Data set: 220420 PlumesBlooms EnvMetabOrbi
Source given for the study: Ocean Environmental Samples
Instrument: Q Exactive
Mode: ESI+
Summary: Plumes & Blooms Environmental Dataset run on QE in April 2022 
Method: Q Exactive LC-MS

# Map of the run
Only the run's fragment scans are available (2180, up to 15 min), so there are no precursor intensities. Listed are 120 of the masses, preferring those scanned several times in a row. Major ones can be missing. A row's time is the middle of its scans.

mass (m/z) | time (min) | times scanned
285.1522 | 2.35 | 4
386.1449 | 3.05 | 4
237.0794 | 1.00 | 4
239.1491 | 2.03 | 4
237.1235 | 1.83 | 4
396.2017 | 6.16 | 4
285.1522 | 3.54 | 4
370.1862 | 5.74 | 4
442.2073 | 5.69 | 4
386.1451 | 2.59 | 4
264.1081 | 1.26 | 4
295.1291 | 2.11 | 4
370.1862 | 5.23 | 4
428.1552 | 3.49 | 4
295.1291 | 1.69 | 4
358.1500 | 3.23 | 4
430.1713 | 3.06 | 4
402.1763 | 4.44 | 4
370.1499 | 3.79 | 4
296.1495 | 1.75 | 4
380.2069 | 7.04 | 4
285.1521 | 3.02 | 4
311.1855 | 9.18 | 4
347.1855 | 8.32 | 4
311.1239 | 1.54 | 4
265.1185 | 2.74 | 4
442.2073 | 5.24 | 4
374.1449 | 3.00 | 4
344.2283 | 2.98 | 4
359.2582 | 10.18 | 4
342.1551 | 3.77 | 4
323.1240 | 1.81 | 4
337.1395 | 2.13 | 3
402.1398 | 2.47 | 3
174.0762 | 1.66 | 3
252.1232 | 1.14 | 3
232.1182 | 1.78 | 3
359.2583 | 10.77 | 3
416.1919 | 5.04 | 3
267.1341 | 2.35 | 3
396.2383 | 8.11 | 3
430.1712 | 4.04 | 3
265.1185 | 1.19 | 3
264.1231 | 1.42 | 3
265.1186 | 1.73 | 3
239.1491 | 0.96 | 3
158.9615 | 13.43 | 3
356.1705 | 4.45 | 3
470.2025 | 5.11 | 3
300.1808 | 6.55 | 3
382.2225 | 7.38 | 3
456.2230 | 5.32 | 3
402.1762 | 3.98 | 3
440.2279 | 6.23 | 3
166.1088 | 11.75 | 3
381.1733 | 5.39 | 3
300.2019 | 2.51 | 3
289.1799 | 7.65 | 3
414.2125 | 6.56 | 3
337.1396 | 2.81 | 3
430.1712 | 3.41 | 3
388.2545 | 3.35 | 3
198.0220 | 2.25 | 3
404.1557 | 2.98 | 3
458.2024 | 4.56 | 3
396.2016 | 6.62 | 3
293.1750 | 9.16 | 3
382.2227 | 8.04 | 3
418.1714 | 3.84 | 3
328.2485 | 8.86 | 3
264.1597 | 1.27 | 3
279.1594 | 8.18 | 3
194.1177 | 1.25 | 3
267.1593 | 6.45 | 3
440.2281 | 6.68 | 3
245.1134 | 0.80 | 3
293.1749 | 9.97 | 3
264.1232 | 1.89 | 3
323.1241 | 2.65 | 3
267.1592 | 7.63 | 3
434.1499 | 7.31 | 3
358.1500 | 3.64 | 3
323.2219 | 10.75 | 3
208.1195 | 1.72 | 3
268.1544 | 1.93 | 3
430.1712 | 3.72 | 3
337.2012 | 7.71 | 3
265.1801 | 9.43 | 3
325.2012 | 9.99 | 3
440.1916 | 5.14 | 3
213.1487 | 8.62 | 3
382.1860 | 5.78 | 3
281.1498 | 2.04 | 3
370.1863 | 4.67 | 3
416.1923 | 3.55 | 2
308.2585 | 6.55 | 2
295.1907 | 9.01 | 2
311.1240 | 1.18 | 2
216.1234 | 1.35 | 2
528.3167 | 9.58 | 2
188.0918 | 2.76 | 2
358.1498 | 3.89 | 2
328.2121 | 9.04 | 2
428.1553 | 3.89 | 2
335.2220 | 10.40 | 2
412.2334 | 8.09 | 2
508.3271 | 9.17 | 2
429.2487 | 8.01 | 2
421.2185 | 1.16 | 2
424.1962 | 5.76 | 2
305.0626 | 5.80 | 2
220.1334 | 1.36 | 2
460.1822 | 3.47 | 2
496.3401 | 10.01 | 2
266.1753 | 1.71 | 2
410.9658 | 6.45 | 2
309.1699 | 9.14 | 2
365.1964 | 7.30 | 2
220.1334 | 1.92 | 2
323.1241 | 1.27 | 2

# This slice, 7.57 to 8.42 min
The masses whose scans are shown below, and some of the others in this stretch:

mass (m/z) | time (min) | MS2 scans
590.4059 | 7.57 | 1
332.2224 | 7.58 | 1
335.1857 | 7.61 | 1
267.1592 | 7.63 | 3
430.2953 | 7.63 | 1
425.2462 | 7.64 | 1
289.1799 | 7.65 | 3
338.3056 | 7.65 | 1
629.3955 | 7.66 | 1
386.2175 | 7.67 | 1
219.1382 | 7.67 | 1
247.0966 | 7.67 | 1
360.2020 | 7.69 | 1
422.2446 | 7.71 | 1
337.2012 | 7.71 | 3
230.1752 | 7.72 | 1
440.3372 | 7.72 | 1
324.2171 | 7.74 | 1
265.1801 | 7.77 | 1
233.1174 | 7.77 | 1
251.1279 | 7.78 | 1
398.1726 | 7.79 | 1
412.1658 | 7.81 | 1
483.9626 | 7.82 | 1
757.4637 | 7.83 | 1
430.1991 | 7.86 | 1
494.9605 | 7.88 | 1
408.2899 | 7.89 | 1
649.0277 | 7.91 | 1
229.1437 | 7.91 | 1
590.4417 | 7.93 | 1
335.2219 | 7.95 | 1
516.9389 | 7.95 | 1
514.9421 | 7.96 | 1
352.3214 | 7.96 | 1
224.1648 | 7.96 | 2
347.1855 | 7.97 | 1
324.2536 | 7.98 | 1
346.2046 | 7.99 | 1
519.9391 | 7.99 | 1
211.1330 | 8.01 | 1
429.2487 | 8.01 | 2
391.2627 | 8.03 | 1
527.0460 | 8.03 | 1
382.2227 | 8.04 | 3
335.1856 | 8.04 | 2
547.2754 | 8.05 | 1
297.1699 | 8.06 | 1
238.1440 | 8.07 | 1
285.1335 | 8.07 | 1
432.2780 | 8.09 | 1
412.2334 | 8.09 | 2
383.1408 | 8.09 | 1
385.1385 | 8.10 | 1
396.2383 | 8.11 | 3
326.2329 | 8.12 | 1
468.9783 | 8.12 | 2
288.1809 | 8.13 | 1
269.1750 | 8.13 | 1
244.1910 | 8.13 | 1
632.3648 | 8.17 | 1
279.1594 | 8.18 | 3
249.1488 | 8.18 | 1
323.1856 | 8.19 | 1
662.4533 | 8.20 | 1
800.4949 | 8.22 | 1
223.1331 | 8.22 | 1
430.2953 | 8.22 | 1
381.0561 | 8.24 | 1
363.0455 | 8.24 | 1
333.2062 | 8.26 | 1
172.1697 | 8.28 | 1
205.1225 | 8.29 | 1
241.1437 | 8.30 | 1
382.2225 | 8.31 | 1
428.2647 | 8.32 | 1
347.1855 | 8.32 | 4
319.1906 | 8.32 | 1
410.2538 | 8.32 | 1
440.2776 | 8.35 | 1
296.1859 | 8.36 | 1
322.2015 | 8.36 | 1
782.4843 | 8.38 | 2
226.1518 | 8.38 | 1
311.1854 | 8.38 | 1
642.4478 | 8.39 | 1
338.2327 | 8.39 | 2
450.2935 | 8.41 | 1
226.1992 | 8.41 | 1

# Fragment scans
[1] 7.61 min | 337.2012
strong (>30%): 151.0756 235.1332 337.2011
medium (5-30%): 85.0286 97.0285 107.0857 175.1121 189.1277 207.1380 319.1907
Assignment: Composition C19H29O5+; not identified further.
Peaks:
- m/z 85.0286 C4H5O2+
- m/z 97.0285 C5H5O2+
- m/z 107.0857 C8H11+
- m/z 151.0756 C9H11O2+
- m/z 175.1121 C12H15O+
- m/z 189.1277 C13H17O+
- m/z 207.1380 C13H19O2+
- m/z 235.1332 C14H19O3+
- m/z 319.1907 C19H27O4+ loss of H2O
- m/z 337.2011 precursor

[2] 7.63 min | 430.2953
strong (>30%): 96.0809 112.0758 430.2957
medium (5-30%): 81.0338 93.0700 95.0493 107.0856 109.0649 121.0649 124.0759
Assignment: Composition C26H40NO4+; not identified further.
Peaks:
- m/z 81.0338 C5H5O+
- m/z 93.0700 C7H9+
- m/z 95.0493 C6H7O+
- m/z 96.0809 C6H10N+
- m/z 107.0856 C8H11+
- m/z 109.0649 C7H9O+
- m/z 112.0758 C6H10NO+
- m/z 121.0649 C8H9O+
- m/z 124.0759 C7H10NO+
- m/z 430.2957 precursor

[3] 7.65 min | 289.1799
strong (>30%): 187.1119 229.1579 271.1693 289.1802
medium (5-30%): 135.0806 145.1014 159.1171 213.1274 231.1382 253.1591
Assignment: Composition C18H25O3+; not identified further.
Peaks:
- m/z 135.0806 C9H11O+
- m/z 159.1171 C12H15+
- m/z 187.1119 C13H15O+
- m/z 213.1274 C15H17O+ loss of C3H8O2
- m/z 231.1382 C15H19O2+ loss of C3H6O
- m/z 253.1591 C18H21O+ loss of 2 H2O
- m/z 271.1693 C18H23O2+ loss of H2O
- m/z 289.1802 precursor

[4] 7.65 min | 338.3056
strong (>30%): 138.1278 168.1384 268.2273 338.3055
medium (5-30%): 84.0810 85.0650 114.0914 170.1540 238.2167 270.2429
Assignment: Composition C21H40NO2+; not identified further.
Peaks:
- m/z 84.0810 C5H10N+
- m/z 85.0650 C5H9O+
- m/z 114.0914 C6H12NO+
- m/z 138.1278 C9H16N+
- m/z 168.1384 C10H18NO+
- m/z 170.1540 C10H20NO+
- m/z 238.2167 C15H28NO+
- m/z 268.2273 C16H30NO2+ loss of C5H10
- m/z 270.2429 C16H32NO2+ loss of C5H8
- m/z 338.3055 precursor

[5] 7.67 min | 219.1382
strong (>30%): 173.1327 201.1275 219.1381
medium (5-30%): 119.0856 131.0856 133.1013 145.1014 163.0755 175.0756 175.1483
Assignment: Level 3: related to the [M+H-H2O]+ ion of parthenolide, C=C1C(=O)OC2C1CCC(C)=CCCC1(C)OC21, with -C (-12.0000 Da). That gives C14H19O2+. The formula is firmer than the structure.
Peaks:
- m/z 119.0856 C9H11+
- m/z 131.0856 C10H11+ loss of C4H8O2
- m/z 163.0755 C10H11O2+ loss of C4H8
- m/z 173.1327 C13H17+ loss of CH2O2
- m/z 175.0756 C11H11O2+ loss of C3H8
- m/z 175.1483 C13H19+ loss of CO2
- m/z 201.1275 C14H17O+ loss of H2O
- m/z 219.1381 precursor

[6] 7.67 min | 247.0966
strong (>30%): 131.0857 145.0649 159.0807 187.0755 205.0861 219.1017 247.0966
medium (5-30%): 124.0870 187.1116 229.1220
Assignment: Composition C14H15O4+; not identified further.
Peaks:
- m/z 131.0857 C10H11+
- m/z 145.0649 C10H9O+
- m/z 159.0807 C11H11O+ loss of C3H4O3
- m/z 187.0755 C12H11O2+ loss of C2H4O2
- m/z 205.0861 C12H13O3+ loss of C2H2O
- m/z 219.1017 C13H15O3+ loss of CO
- m/z 247.0966 precursor

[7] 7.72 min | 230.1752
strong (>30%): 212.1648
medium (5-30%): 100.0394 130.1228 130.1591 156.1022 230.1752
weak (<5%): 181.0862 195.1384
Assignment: C12H24NO3+; most likely C12H23NO3 as [M+H]+. No structure assigned.
Structure candidates for C12H23NO3 [M+H]+, most likely first:
- 4-(dibutylamino)-4-oxobutanoic acid, CCCCN(CCCC)C(=O)CCC(=O)O 0.32
- 4-(octylamino)-4-oxobutanoic acid, CCCCCCCCNC(=O)CCC(=O)O 0.04
- 4-[bis(2-methylpropyl)amino]-4-oxobutanoic acid, CC(C)CN(CC(C)C)C(=O)CCC(=O)O 0.04
- none of these 0.60
Peaks:
- m/z 100.0394 C4H6NO2+
- m/z 130.1228 C7H16NO+
- m/z 130.1591 C8H20N+
- m/z 156.1022 C8H14NO2+ loss of C4H10O
- m/z 212.1648 C12H22NO2+ loss of H2O
- m/z 230.1752 precursor

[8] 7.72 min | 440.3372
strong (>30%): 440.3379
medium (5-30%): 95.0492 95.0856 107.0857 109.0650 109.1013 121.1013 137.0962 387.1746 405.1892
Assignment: Tentative composition C25H46NO5+.
Peaks:
- m/z 95.0492 C6H7O+
- m/z 95.0856 C7H11+
- m/z 107.0857 C8H11+
- m/z 109.0650 C7H9O+
- m/z 109.1013 C8H13+
- m/z 121.1013 C9H13+
- m/z 137.0962 C9H13O+
- m/z 440.3379 precursor

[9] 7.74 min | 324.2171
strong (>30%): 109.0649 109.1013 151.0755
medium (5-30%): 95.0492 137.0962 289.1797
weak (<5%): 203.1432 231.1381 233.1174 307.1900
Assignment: Composition C18H30NO4+; not identified further.
Peaks:
- m/z 95.0492 C6H7O+
- m/z 109.0649 C7H9O+
- m/z 109.1013 C8H13+
- m/z 137.0962 C9H13O+
- m/z 151.0755 C9H11O2+
- m/z 203.1432 C14H19O+
- m/z 231.1381 C15H19O2+
- m/z 289.1797 C18H25O3+ loss of H2O + NH3
- m/z 307.1900 C18H27O4+ loss of NH3

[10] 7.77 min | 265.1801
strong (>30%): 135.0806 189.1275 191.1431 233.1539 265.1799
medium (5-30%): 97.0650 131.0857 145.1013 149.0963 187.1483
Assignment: Composition C16H25O3+; not identified further.
Peaks:
- m/z 97.0650 C6H9O+
- m/z 131.0857 C10H11+
- m/z 135.0806 C9H11O+
- m/z 149.0963 C10H13O+
- m/z 187.1483 C14H19+ loss of C2H6O3
- m/z 189.1275 C13H17O+ loss of C3H8O2
- m/z 191.1431 C13H19O+ loss of C3H6O2
- m/z 233.1539 C15H21O2+ loss of CH4O
- m/z 265.1799 precursor

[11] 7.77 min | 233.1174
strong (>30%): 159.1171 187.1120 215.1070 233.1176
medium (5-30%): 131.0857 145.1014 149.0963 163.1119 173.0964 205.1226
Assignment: Composition C14H17O3+; not identified further.
Peaks:
- m/z 131.0857 C10H11+
- m/z 149.0963 C10H13O+ loss of C4H4O2
- m/z 159.1171 C12H15+ loss of C2H2O3
- m/z 163.1119 C11H15O+ loss of C3H2O2
- m/z 173.0964 C12H13O+ loss of C2H4O2
- m/z 187.1120 C13H15O+ loss of CH2O2
- m/z 205.1226 C13H17O2+ loss of CO
- m/z 215.1070 C14H15O2+ loss of H2O
- m/z 233.1176 precursor

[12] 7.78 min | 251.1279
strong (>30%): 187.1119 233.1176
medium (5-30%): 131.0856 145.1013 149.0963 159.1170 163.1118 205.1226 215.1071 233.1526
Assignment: C14H19O4+; most likely C14H18O4 as [M+H]+. No structure assigned.
Peaks:
- m/z 131.0856 C10H11+
- m/z 149.0963 C10H13O+
- m/z 159.1170 C12H15+ loss of C2H4O4
- m/z 163.1118 C11H15O+ loss of C3H4O3
- m/z 187.1119 C13H15O+ loss of CH2O2 + H2O
- m/z 205.1226 C13H17O2+ loss of CH2O2
- m/z 215.1071 C14H15O2+ loss of 2 H2O
- m/z 233.1176 C14H17O3+ loss of H2O

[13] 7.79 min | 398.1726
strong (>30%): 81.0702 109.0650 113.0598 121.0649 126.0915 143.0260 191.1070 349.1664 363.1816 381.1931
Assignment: Small ions: 126.0915 C7H12NO+, 121.0649 C8H9O+, 113.0598 C6H9O2+, 109.0650 C7H9O+, 81.0702 C6H9+. No confident formula. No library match.

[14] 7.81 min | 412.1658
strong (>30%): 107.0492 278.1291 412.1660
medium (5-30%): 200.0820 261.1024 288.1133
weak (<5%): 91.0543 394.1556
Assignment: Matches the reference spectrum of Coelenteramide. Formula C25H21N3O3, ion [M+H]+, structure OC(Cc1ccc(O)cc1)=Nc1ncc(-c2ccc(O)cc2)nc1Cc1ccccc1. No standard was run, so an isomer is possible.
Peaks:
- m/z 91.0543 C7H7+ benzyl/tropylium
- m/z 107.0492 C7H7O+ hydroxybenzyl
- m/z 200.0820 C11H10N3O+
- m/z 261.1024 C17H13N2O+ (piece *c1ncc(-c2ccc(O)cc2)nc1Cc1ccccc1)
- m/z 278.1291 C17H16N3O+
- m/z 288.1133 C18H14N3O+
- m/z 394.1556 C25H20N3O2+ loss of H2O
- m/z 412.1660 precursor

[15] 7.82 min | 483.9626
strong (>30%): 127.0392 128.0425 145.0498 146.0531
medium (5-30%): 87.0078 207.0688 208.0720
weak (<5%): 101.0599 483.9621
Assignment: Small ions: 145.0498 C6H9O4+, 127.0392 C6H7O3+, 87.0078 C3H3O3+. No confident formula. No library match.

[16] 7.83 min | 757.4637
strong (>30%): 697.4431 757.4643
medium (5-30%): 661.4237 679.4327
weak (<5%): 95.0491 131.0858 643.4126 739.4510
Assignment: C42H65N2O10+; most likely C42H64N2O10 as [M+H]+. No structure assigned.
Structure candidates for C42H64N2O10 [M+H]+, most likely first:
- CNCCNCC1(O)C2OC(=O)C=C2C2C(CC3(O)C2(C)CCC2C3(O)CC3CC(C(C)C4CCCC4)CCC4C(O)CCC2(C=O)C34OC(C)=O)C1O (in silico) 0.05
- CNCCNCC1(O)C2OC(=O)C=C2C2C(CC3(OC(C)=O)C2(C)CCC2C3(O)CC3CC(C(C)C4CCCC4)CCC4C(O)CCC2(C=O)C34O)C1O (in silico) 0.03
- CNCCNCC1(O)C2OC(=O)C=C2C2C(CC3(O)C2(C)CCC2C3(O)CC3CC(C(C)C4CCCC4)CCC4C(OC(C)=O)CCC2(C=O)C34O)C1O (in silico) 0.03
- none of these 0.89
Peaks:
- m/z 643.4126 C40H55N2O5+
- m/z 661.4237 C40H57N2O6+
- m/z 679.4327 C40H59N2O7+ loss of C2H6O3
- m/z 697.4431 C40H61N2O8+ loss of C2H4O2
- m/z 757.4643 precursor

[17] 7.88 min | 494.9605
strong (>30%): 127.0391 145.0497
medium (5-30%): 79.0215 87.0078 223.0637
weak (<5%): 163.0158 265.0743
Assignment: Small ions: 145.0497 C6H9O4+, 127.0391 C6H7O3+, 87.0078 C3H3O3+. No confident formula. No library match.

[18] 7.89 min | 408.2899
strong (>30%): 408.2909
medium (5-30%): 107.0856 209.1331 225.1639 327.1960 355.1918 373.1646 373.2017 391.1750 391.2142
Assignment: Small ions: 107.0856 C8H11+. No confident formula. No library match.

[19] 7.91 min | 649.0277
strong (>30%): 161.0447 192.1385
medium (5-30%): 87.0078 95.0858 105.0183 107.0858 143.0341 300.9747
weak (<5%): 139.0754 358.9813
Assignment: Small ions: 161.0447 C6H9O5+, 143.0341 C6H7O4+, 107.0858 C8H11+, 105.0183 C3H5O4+, 95.0858 C7H11+, 87.0078 C3H3O3+. No confident formula. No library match.

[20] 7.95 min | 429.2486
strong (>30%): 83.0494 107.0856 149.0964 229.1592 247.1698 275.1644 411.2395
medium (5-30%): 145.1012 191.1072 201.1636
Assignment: C22H37O8+; most likely C22H36O8 as [M+H]+. No structure assigned.
Peaks:
- m/z 83.0494 C5H7O+
- m/z 107.0856 C8H11+
- m/z 149.0964 C10H13O+
- m/z 191.1072 C12H15O2+
- m/z 201.1636 C15H21+
- m/z 229.1592 C16H21O+
- m/z 247.1698 C16H23O2+

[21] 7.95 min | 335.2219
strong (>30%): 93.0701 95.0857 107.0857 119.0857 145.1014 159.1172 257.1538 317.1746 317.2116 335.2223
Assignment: Composition C20H31O4+; not identified further.
Peaks:
- m/z 93.0701 C7H9+
- m/z 95.0857 C7H11+
- m/z 107.0857 C8H11+
- m/z 119.0857 C9H11+
- m/z 159.1172 C12H15+
- m/z 257.1538 C17H21O2+
- m/z 317.2116 C20H29O3+ loss of H2O
- m/z 335.2223 precursor

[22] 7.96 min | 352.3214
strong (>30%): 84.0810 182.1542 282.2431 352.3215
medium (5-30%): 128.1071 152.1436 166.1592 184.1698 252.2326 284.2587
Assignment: Tentative composition C22H42NO2+.
Peaks:
- m/z 84.0810 C5H10N+
- m/z 128.1071 C7H14NO+
- m/z 152.1436 C10H18N+
- m/z 166.1592 C11H20N+
- m/z 182.1542 C11H20NO+
- m/z 184.1698 C11H22NO+
- m/z 252.2326 C16H30NO+
- m/z 282.2431 C17H32NO2+ loss of C5H10
- m/z 284.2587 C17H34NO2+ loss of C5H8
- m/z 352.3215 precursor

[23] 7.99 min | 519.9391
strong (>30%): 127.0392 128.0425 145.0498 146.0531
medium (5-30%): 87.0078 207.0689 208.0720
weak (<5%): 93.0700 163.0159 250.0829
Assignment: Small ions: 145.0498 C6H9O4+, 127.0392 C6H7O3+, 87.0078 C3H3O3+. No confident formula. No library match.

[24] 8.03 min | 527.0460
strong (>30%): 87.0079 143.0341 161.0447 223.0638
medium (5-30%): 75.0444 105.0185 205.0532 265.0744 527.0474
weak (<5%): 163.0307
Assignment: Small ions: 161.0447 C6H9O5+, 143.0341 C6H7O4+, 105.0185 C3H5O4+, 87.0079 C3H3O3+, 75.0444 C3H7O2+. Tentative formulas, best first: C16H21N2O14P2+ 0.34. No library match.

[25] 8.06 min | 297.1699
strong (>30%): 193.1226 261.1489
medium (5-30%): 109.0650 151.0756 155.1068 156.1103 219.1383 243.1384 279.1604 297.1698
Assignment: C16H25O5+; most likely C16H24O5 as [M+H]+. No structure assigned.
Peaks:
- m/z 109.0650 C7H9O+
- m/z 151.0756 C9H11O2+
- m/z 155.1068 C9H15O2+
- m/z 193.1226 C12H17O2+
- m/z 219.1383 C14H19O2+ loss of C2H6O3
- m/z 243.1384 C16H19O2+ loss of 3 H2O
- m/z 261.1489 C16H21O3+ loss of 2 H2O
- m/z 297.1698 precursor

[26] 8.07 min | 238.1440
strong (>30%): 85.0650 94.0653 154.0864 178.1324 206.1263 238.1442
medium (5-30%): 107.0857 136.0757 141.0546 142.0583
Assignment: Composition C13H20NO3+; not identified further. A better scan would help confirm this.
Peaks:
- m/z 85.0650 C5H9O+
- m/z 94.0653 C6H8N+
- m/z 107.0857 C8H11+
- m/z 136.0757 C8H10NO+
- m/z 141.0546 C7H9O3+ loss of C6H11N
- m/z 154.0864 C8H12NO2+ loss of C5H8O
- m/z 238.1442 precursor

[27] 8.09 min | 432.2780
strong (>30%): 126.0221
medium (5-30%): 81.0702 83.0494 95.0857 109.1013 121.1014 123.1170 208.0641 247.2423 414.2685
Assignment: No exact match. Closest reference: FA 20:3 amide of taurine ([M+H]+ 414.2673), shifted by +18.0106 (+H2O). That gives C22H42NO5S+. The scaffold is a hypothesis.
Peaks:
- m/z 81.0702 C6H9+
- m/z 95.0857 C7H11+
- m/z 109.1013 C8H13+
- m/z 121.1014 C9H13+
- m/z 123.1170 C9H15+
- m/z 126.0221 C2H8NO3S+
- m/z 208.0641 C7H14NO4S+
- m/z 414.2685 C22H40NO4S+ loss of H2O

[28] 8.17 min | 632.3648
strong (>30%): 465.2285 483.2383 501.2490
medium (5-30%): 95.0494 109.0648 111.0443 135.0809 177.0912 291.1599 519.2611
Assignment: Small ions: 135.0809 C9H11O+, 111.0443 C6H7O2+, 109.0648 C7H9O+, 95.0494 C6H7O+. No confident formula. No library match.

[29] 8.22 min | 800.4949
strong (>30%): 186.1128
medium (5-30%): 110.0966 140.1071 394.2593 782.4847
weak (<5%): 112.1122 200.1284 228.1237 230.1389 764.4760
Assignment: Tentative composition C45H70NO11+.
Peaks:
- m/z 110.0966 C7H12N+
- m/z 140.1071 C8H14NO+
- m/z 186.1128 C9H16NO3+
- m/z 394.2593 C22H36NO5+
- m/z 782.4847 C45H68NO10+ loss of H2O

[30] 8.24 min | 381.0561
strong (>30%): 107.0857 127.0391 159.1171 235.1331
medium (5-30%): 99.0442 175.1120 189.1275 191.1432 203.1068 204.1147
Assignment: Small ions: 159.1171 C12H15+, 127.0391 C6H7O3+, 107.0857 C8H11+, 99.0442 C5H7O2+. Tentative formulas, best first: C15H18BrN4O3+ 0.09. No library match.

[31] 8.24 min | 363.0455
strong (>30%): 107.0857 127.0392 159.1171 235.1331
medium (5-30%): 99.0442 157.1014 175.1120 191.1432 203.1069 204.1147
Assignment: Small ions: 159.1171 C12H15+, 157.1014 C12H13+, 127.0392 C6H7O3+, 107.0857 C8H11+, 99.0442 C5H7O2+. Tentative formulas, best first: C18H16ClO4S+ 0.10. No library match.

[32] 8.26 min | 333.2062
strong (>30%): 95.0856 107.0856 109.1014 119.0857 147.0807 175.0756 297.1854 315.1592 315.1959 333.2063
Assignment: Composition C20H29O4+; not identified further.
Peaks:
- m/z 95.0856 C7H11+
- m/z 107.0856 C8H11+
- m/z 109.1014 C8H13+
- m/z 119.0857 C9H11+
- m/z 147.0807 C10H11O+
- m/z 175.0756 C11H11O2+
- m/z 297.1854 C20H25O2+ loss of 2 H2O
- m/z 315.1959 C20H27O3+ loss of H2O
- m/z 333.2063 precursor

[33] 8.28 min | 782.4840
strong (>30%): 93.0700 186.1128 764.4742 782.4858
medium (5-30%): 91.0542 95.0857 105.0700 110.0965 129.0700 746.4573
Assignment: Mass differences fit H2O to 764.4742. Small ions: 129.0700 C10H9+, 110.0965 C7H12N+, 105.0700 C8H9+, 95.0857 C7H11+, 93.0700 C7H9+, 91.0542 C7H7+. No confident formula. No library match.

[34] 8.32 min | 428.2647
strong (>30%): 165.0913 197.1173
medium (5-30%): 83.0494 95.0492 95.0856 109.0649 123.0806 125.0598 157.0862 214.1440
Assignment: Composition C22H38NO7+; not identified further.
Peaks:
- m/z 83.0494 C5H7O+
- m/z 95.0492 C6H7O+
- m/z 95.0856 C7H11+
- m/z 109.0649 C7H9O+
- m/z 123.0806 C8H11O+
- m/z 125.0598 C7H9O2+
- m/z 157.0862 C8H13O3+
- m/z 165.0913 C10H13O2+
- m/z 197.1173 C11H17O3+
- m/z 214.1440 C11H20NO3+

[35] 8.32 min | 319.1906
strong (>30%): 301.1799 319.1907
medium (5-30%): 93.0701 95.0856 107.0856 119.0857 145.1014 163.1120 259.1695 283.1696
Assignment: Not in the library, but it fragments like parthenolide (C=C1C(=O)OC2C1CCC(C)=CCCC1(C)OC21) offset by +70.0419 = +C4H6O. That gives C19H26O4 ([M+H]+). The scaffold is a hypothesis.
Peaks:
- m/z 93.0701 C7H9+
- m/z 95.0856 C7H11+
- m/z 107.0856 C8H11+
- m/z 119.0857 C9H11+
- m/z 163.1120 C11H15O+
- m/z 259.1695 C17H23O2+ loss of C2H4O2
- m/z 283.1696 C19H23O2+ loss of 2 H2O
- m/z 301.1799 C19H25O3+ loss of H2O
- m/z 319.1907 precursor

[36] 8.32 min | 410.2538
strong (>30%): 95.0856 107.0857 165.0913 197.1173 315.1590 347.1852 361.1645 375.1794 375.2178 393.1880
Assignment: Composition C22H36NO6+; not identified further.
Peaks:
- m/z 95.0856 C7H11+
- m/z 107.0857 C8H11+
- m/z 165.0913 C10H13O2+
- m/z 197.1173 C11H17O3+
- m/z 315.1590 C19H23O4+
- m/z 347.1852 C20H27O5+
- m/z 375.2178 C22H31O5+ loss of H2O + NH3

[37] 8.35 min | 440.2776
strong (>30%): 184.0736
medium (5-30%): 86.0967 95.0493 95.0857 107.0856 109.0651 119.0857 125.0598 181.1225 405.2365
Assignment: C20H43NO7P+; most likely C20H42NO7P as [M+H]+. No structure assigned. A better scan would help confirm this.
Peaks:
- m/z 86.0967 C5H12N+
- m/z 95.0493 C6H7O+
- m/z 95.0857 C7H11+
- m/z 107.0856 C8H11+
- m/z 109.0651 C7H9O+
- m/z 119.0857 C9H11+
- m/z 125.0598 C7H9O2+
- m/z 181.1225 C11H17O2+
- m/z 184.0736 C5H15NO4P+

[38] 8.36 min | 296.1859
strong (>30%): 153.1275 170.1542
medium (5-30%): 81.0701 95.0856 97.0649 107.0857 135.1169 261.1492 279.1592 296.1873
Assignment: Composition C16H26NO4+; not identified further.
Peaks:
- m/z 81.0701 C6H9+
- m/z 95.0856 C7H11+
- m/z 97.0649 C6H9O+
- m/z 107.0857 C8H11+
- m/z 135.1169 C10H15+
- m/z 153.1275 C10H17O+
- m/z 170.1542 C10H20NO+
- m/z 261.1492 C16H21O3+ loss of H2O + NH3
- m/z 279.1592 C16H23O4+ loss of NH3
- m/z 296.1873 precursor

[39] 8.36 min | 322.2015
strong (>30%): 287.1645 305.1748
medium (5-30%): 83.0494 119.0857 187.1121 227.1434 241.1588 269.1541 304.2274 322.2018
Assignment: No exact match. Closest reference: Psilostachyin B, C=C1C(=O)OC2C1CCC(C)=C1CCC(=O)OC12C ([M+NH4]+ 280.1543), shifted by +42.0470 (+C3H6). Formula C18H24O4, [M+NH4]+. The link is tentative.
Peaks:
- m/z 119.0857 C9H11+
- m/z 187.1121 C13H15O+
- m/z 227.1434 C16H19O+
- m/z 241.1588 C17H21O+
- m/z 269.1541 C18H21O2+ loss of 2 H2O + NH3
- m/z 287.1645 C18H23O3+ loss of H2O + NH3
- m/z 305.1748 C18H25O4+ loss of NH3
- m/z 322.2018 precursor

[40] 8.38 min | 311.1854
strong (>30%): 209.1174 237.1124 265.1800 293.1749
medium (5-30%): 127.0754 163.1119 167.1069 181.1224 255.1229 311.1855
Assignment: Composition C17H27O5+; not identified further.
Peaks:
- m/z 127.0754 C7H11O2+
- m/z 163.1119 C11H15O+
- m/z 167.1069 C10H15O2+
- m/z 181.1224 C11H17O2+
- m/z 209.1174 C12H17O3+
- m/z 237.1124 C13H17O4+ loss of C4H10O
- m/z 255.1229 C13H19O5+ loss of C4H8
- m/z 265.1800 C16H25O3+ loss of CH2O2
- m/z 293.1749 C17H25O4+ loss of H2O
- m/z 311.1855 precursor

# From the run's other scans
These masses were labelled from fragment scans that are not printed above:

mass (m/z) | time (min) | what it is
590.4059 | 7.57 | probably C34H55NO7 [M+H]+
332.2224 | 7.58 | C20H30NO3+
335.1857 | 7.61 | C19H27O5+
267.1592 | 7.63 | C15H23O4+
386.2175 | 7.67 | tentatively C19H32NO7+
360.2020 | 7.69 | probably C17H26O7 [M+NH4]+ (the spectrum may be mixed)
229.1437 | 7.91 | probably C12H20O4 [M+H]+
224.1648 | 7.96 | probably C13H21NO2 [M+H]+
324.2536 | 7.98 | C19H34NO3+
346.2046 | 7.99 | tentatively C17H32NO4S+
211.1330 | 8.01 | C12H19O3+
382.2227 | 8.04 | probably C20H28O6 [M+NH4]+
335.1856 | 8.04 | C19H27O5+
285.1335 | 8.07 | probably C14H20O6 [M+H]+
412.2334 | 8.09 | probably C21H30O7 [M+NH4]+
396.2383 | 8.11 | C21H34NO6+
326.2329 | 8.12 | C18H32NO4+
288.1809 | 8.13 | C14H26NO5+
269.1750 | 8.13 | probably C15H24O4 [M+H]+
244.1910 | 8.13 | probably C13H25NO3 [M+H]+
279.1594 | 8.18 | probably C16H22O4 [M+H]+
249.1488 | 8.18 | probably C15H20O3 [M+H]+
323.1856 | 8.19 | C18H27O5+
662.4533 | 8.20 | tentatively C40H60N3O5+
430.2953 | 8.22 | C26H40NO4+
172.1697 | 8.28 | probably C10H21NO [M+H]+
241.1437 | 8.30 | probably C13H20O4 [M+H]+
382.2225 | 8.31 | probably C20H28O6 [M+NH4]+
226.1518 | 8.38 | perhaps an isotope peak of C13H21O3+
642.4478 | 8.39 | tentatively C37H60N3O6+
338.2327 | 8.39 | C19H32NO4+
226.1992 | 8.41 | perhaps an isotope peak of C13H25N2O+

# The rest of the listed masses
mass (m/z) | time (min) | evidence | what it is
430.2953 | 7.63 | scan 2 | C26H40NO4+
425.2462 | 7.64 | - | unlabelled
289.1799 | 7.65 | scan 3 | C18H25O3+
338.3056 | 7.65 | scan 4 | C21H40NO2+
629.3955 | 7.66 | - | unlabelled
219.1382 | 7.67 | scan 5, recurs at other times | C14H19O2+ (perhaps background, or a peak's tail)
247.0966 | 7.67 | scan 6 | C14H15O4+
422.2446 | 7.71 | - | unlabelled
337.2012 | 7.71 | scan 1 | C19H29O5+
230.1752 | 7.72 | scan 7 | probably C12H23NO3 [M+H]+
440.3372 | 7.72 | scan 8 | tentatively C25H46NO5+
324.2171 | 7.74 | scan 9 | C18H30NO4+
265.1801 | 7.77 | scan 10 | C16H25O3+
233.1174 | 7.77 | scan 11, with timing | probably [M+H-H2O]+ of the molecule that gives 251.1279 (C14H18O4)
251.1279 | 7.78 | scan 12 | probably C14H18O4 [M+H]+
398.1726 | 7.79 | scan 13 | unlabelled
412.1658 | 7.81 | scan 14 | putatively Coelenteramide, C25H21N3O3 [M+H]+
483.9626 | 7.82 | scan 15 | unlabelled
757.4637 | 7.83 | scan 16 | probably C42H64N2O10 [M+H]+
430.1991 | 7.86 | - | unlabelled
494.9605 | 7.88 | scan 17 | unlabelled
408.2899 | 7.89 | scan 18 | unlabelled
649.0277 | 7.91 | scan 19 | unlabelled
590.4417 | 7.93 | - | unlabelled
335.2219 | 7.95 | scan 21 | C20H31O4+
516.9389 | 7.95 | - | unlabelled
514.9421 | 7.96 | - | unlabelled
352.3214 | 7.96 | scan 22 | tentatively C22H42NO2+
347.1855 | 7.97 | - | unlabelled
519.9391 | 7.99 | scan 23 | unlabelled
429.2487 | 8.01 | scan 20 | probably C22H36O8 [M+H]+
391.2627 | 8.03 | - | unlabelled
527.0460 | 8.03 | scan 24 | unlabelled
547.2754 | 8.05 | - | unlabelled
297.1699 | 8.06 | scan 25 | probably C16H24O5 [M+H]+
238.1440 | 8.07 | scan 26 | probably C13H20NO3+
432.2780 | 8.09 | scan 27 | C22H42NO5S+
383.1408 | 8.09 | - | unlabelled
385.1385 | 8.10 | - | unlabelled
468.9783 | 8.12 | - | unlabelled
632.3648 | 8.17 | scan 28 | unlabelled
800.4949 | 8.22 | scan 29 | tentatively C45H70NO11+
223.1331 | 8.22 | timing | probably [M+H-H2O]+ of the molecule that gives 241.1437 (C13H20O4)
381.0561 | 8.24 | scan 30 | unlabelled
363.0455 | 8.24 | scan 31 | unlabelled
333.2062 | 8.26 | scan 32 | C20H29O4+
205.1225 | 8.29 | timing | probably [M+H-2H2O]+ of the molecule that gives 241.1437 (C13H20O4)
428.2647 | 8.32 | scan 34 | C22H38NO7+
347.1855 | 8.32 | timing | probably [M+H-H2O]+ of the molecule that gives 382.2225 (C20H28O6)
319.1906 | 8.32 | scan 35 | probably C19H26O4 [M+H]+
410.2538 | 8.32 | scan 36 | C22H36NO6+
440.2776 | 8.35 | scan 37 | probably C20H42NO7P [M+H]+
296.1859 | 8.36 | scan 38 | C16H26NO4+
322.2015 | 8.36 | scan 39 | probably C18H24O4 [M+NH4]+
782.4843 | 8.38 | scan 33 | unlabelled
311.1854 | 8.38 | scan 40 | C17H27O5+
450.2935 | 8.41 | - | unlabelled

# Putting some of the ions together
- At 7.78 min, 2 masses probably come from one molecule, C14H18O4: 251.1279 [M+H]+ and 233.1174 [M+H-H2O]+.
- At 8.30 min, 3 masses probably come from one molecule, C13H20O4: 241.1437 [M+H]+, 223.1331 [M+H-H2O]+ and 205.1225 [M+H-2H2O]+.
- At 8.31 min, 2 masses probably come from one molecule, C20H28O6: 382.2225 [M+NH4]+ and 347.1855 [M+H-H2O]+.